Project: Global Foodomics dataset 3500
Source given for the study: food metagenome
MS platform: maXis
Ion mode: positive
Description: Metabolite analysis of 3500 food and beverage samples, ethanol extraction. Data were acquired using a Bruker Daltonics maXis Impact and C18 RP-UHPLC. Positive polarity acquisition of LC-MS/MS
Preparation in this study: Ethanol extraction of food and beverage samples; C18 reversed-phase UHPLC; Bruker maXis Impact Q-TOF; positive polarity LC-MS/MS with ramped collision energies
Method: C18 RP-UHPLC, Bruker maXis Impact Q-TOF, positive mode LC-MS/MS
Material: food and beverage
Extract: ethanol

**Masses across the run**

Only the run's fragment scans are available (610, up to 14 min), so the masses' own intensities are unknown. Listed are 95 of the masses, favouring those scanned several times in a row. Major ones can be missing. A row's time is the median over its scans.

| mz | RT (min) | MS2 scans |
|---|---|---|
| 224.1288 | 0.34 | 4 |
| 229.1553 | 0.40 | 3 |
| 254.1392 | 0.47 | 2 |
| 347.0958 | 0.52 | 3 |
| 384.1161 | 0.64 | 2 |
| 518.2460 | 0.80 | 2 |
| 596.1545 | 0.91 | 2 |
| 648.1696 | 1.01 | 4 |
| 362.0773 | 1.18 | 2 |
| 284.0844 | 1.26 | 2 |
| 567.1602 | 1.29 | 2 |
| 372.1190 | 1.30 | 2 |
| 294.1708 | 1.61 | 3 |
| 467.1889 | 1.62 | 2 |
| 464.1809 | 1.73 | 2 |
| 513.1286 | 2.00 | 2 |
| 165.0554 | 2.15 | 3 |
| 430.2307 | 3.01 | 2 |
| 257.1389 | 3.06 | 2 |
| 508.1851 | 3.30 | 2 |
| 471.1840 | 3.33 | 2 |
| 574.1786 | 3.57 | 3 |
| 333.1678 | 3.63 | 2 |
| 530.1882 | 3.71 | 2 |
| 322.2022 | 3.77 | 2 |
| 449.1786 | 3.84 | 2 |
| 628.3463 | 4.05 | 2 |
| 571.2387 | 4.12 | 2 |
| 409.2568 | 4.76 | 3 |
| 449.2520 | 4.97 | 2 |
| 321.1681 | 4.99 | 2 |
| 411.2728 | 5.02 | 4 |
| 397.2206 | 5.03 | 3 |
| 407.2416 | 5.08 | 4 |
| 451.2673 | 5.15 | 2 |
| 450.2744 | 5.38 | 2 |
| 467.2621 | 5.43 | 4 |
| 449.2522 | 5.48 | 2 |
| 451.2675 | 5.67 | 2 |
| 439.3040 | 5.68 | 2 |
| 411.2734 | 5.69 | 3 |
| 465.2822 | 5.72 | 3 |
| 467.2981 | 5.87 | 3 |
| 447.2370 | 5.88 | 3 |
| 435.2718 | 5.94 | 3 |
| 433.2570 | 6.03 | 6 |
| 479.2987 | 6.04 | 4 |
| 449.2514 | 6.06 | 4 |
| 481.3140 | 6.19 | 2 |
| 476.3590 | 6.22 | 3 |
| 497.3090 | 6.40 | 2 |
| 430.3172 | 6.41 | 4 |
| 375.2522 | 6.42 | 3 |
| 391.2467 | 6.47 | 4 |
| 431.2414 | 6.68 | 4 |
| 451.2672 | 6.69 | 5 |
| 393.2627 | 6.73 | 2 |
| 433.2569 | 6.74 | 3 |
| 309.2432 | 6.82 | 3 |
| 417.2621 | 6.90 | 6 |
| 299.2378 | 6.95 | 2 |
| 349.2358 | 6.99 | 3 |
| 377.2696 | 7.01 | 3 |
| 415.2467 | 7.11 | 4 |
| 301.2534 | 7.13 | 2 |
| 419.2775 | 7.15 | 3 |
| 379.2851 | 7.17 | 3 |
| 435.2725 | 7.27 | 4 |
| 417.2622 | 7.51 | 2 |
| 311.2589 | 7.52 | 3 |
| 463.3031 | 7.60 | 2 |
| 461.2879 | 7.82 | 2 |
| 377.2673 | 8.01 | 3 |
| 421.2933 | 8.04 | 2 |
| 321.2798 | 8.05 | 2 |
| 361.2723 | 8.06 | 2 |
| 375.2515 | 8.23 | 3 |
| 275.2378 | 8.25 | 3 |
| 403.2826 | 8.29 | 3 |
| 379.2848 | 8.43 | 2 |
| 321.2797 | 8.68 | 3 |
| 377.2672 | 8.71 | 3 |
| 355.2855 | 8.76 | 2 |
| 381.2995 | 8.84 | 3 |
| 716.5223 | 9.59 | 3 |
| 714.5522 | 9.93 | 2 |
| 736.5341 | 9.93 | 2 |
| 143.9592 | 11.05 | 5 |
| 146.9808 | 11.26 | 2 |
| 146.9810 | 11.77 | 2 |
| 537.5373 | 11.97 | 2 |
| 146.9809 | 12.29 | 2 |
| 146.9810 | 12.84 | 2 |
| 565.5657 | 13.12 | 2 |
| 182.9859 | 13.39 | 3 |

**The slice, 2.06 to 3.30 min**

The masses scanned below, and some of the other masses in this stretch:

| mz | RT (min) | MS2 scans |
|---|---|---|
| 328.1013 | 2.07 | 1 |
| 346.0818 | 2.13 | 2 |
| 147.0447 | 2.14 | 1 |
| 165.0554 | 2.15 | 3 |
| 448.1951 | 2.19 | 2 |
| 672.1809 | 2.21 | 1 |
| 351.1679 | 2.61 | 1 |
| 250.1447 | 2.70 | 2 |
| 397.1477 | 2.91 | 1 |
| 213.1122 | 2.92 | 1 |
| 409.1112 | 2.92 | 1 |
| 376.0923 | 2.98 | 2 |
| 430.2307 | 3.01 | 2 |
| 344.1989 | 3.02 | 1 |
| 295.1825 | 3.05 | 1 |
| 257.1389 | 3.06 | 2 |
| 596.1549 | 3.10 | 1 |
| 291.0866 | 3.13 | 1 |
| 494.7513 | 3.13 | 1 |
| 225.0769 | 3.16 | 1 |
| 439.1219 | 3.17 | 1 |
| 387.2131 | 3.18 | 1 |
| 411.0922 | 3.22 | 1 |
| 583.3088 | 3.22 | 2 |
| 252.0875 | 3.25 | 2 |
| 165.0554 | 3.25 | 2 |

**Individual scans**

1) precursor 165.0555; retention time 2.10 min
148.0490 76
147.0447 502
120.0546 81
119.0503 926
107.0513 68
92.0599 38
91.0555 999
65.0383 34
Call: Assigned ions: 147.0447 C9H7O2+, 119.0503 C8H7O+, 91.0555 C7H7+. The ion is C9H9O3+. Likely class: Cinnamic acids and derivatives.

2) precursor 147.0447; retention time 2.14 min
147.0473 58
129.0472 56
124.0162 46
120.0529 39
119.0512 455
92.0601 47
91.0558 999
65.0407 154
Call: Mass differences fit CO to 119.0512. The ion is C9H7O2+. This ion alone may not settle the call. Much of the strong signal is not assigned to this ion.

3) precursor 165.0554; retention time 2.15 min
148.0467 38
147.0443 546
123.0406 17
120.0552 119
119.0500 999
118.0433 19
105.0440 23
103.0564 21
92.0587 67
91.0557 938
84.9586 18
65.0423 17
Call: The ion is C9H9O3+. May be an in-source fragment.

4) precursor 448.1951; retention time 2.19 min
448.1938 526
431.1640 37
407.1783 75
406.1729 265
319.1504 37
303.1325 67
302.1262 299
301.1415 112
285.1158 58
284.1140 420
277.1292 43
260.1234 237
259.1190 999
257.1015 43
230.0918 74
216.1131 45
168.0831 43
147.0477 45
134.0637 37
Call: Tentatively NC1=NC2NCC(CNc3ccc(C(=O)NC(CCC(=O)O)C(=O)O)cc3)NC2C(=O)N1 (C19H25N7O6, [M+H]+). Likely class: Carboxylic acids and derivatives.
Possible structures for C19H25N7O6 [M+H]+ (probability): NC1=NC2NCC(CNc3ccc(C(=O)NC(CCC(=O)O)C(=O)O)cc3)NC2C(=O)N1: 0.57; other: 0.43

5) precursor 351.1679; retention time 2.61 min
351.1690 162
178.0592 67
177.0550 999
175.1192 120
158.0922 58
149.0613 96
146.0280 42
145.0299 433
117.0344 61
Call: Level 3: related to the [M+H]+ ion of Feruloyl agmatine, COc1cc(C=CC(=O)NCCCCN=C(N)N)ccc1O, with +CO2 (+43.9898 Da). Likely C16H22N4O5, observed as [M+H]+. Probably a carboxyl group added; the site is not known. The scaffold is a hypothesis.

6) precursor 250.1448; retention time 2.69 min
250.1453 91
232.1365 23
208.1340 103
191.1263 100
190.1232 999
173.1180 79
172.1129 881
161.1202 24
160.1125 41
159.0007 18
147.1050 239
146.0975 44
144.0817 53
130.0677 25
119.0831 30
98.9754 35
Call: The ion is C14H20NO3+.

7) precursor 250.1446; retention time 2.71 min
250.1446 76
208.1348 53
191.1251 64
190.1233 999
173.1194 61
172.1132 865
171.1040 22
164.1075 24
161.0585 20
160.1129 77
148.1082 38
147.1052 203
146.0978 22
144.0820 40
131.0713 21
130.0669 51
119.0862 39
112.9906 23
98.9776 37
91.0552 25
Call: The ion is C14H20NO3+.

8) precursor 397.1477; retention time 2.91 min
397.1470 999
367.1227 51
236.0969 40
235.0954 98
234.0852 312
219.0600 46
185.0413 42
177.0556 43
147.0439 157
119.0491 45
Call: Mass differences fit C6H10O5 to 235.0954. No formula scored well. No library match.

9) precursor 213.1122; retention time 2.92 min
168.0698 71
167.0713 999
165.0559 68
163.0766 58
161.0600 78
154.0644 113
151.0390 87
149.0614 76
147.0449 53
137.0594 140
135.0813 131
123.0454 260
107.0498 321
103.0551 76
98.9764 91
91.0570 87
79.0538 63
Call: Ion C11H17O4+, likely [M+H]+ of C11H16O4; structure open. Likely class: Phenols.

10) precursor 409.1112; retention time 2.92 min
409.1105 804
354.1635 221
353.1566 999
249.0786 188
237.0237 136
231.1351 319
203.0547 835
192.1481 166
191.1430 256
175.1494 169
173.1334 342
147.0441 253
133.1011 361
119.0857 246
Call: Ion C17H22NaO10+, likely [M+Na]+ of C17H22O10; structure open. This ion alone may not settle the call.

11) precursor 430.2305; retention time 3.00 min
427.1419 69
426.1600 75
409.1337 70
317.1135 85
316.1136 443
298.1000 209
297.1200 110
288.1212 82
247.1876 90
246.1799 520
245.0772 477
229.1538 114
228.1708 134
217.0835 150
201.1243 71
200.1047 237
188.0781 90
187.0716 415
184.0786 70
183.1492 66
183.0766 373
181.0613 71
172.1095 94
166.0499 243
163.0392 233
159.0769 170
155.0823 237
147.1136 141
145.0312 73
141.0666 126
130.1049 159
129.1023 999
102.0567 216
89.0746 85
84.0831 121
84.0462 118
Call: Low-mass fragments fit 159.0769 C6H11N2O3+, 147.1136 C6H15N2O2+, 141.0666 C6H9N2O2+. No formula scored well. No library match.

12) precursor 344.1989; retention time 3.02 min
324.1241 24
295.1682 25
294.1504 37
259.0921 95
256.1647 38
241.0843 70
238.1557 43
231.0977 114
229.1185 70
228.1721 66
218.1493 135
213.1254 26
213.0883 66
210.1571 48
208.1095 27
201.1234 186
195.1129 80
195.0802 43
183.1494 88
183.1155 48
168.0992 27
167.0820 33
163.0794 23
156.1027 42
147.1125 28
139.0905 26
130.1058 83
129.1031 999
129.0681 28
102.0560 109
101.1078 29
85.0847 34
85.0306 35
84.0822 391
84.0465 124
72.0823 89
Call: Low-mass fragments fit 129.1031 C6H13N2O+, 102.0560 C4H8NO2+. No formula scored well. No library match.

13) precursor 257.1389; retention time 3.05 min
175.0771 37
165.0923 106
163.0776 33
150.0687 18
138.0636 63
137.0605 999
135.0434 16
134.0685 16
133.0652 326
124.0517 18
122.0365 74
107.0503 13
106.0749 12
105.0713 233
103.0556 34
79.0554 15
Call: Fragment formulas: 137.0605 C8H9O2+, 133.0652 C9H9O+, 105.0713 C8H9+. Ion C13H21O5+, likely [M+H]+ of C13H20O5; structure open.
Possible structures for C13H20O5 [M+H]+ (probability): 2-[4-(3-Hydroxypropyl)-2-methoxyphenoxy]-1,3-propanediol, COc1cc(CCCO)ccc1OC(CO)CO: 0.50; other: 0.50

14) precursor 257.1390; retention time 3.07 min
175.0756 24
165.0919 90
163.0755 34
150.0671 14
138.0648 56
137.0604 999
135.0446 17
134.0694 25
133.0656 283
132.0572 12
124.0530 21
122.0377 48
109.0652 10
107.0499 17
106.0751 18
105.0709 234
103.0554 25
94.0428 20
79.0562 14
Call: Fragment formulas: 165.0919 C10H13O2+, 137.0604 C8H9O2+, 133.0656 C9H9O+, 105.0709 C8H9+. Ion C13H21O5+, likely [M+H]+ of C13H20O5; structure open.
Possible structures for C13H20O5 [M+H]+ (probability): 2-[4-(3-Hydroxypropyl)-2-methoxyphenoxy]-1,3-propanediol, COc1cc(CCCO)ccc1OC(CO)CO: 0.50; other: 0.50

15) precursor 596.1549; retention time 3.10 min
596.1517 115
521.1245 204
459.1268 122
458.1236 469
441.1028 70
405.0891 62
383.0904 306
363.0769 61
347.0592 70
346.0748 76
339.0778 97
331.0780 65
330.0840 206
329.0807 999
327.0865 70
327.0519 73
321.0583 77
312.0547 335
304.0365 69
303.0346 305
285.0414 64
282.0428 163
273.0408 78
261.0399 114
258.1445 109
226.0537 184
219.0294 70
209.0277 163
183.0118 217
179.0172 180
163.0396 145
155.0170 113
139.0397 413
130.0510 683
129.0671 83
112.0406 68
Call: Fragment formulas: 383.0904 C19H15N2O7+, 329.0807 C13H17N2O6S+, 312.0547 C13H14NO6S+, 303.0346 C15H11O5S+, 139.0397 C7H7O3+, 130.0510 C5H8NO3+. Ion C25H30N3O12S+, likely [M+H]+ of C25H29N3O12S; structure open. Likely class: Carboxylic acids and derivatives.
Possible structures for C25H29N3O12S [M+H]+ (probability): NC(CCC(=O)NC(CSc1cc(C2Oc3cc(O)cc(O)c3CC2O)cc(O)c1O)C(=O)NCC(=O)O)C(=O)O (in silico): 0.08; NC(CCC(=O)NC(CSc1c(C2Oc3cc(O)cc(O)c3CC2O)ccc(O)c1O)C(=O)NCC(=O)O)C(=O)O (in silico): 0.07; other: 0.85

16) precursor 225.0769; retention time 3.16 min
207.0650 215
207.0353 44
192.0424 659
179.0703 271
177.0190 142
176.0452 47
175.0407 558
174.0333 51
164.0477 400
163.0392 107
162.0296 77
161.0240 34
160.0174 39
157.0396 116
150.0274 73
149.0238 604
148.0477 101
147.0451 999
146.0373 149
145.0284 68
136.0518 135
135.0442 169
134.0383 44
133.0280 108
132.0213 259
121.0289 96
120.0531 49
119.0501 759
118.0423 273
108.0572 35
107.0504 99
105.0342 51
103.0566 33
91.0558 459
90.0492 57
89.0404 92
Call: Assigned product ions: 175.0407 C10H7O3+, 149.0238 C8H5O3+, 147.0451 C9H7O2+, 119.0501 C8H7O+. [M+H]+, C11H12O5, COc1cc(C=CC(=O)O)cc(OC)c1O, Sinapic acid [level 2]

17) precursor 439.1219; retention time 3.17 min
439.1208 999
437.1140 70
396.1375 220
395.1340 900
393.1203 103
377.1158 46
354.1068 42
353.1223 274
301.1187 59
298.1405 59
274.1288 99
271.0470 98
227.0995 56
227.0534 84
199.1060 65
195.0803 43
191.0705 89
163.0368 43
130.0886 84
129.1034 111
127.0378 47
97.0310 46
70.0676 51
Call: Mass differences fit CO2 to 395.1340, C3H2O3 to 353.1223. Low-mass fragments fit 129.1034 C6H13N2O+. No formula scored well. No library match.

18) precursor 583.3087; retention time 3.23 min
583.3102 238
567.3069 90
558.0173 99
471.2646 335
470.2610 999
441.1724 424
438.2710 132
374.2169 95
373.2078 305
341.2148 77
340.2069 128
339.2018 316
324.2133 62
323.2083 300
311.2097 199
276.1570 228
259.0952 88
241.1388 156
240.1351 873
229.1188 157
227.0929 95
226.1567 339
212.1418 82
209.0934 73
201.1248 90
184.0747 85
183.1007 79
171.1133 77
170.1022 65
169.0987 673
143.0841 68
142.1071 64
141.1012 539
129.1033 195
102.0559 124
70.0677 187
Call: Low-mass fragments fit 129.1033 C6H13N2O+, 102.0559 C4H8NO2+. No formula scored well. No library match.

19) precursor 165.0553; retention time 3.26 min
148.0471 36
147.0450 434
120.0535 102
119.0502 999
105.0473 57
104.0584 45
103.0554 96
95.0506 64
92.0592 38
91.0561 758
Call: The ion is C9H9O3+. Likely class: Cinnamic acids and derivatives.

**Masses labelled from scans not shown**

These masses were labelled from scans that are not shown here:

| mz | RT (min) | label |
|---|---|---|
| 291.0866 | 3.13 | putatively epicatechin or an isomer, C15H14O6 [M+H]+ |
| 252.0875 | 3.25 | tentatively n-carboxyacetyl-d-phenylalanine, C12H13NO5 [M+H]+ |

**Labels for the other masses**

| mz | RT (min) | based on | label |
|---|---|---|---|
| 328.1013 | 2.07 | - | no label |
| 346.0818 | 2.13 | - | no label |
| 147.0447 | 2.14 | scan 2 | probably C9H7O2+ (the spectrum may be mixed) |
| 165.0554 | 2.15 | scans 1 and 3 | C9H9O3+ |
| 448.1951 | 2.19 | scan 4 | tentatively NC1=NC2NCC(CNc3ccc(C(=O)NC(CCC(=O)O)C(=O)O)cc3)NC2C(=O)N1, C19H25N7O6 [M+H]+ |
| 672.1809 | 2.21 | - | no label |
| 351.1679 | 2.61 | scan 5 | probably C16H22N4O5 [M+H]+ |
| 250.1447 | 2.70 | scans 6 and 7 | C14H20NO3+ |
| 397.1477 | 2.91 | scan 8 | no label |
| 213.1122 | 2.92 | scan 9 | probably C11H16O4 [M+H]+ |
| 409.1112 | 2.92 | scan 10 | probably C17H22O10 [M+Na]+ |
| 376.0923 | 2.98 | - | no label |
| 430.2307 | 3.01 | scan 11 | no label |
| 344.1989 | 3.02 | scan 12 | no label |
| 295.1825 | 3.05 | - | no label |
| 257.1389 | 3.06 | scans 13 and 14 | probably C13H20O5 [M+H]+ |
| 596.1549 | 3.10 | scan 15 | probably C25H29N3O12S [M+H]+ |
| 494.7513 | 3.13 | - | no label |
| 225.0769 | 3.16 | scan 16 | putatively Sinapic acid, C11H12O5 [M+H]+ |
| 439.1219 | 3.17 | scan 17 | no label |
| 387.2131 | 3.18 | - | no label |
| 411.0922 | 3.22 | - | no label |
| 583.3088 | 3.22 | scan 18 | no label |
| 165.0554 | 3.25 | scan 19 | C9H9O3+ |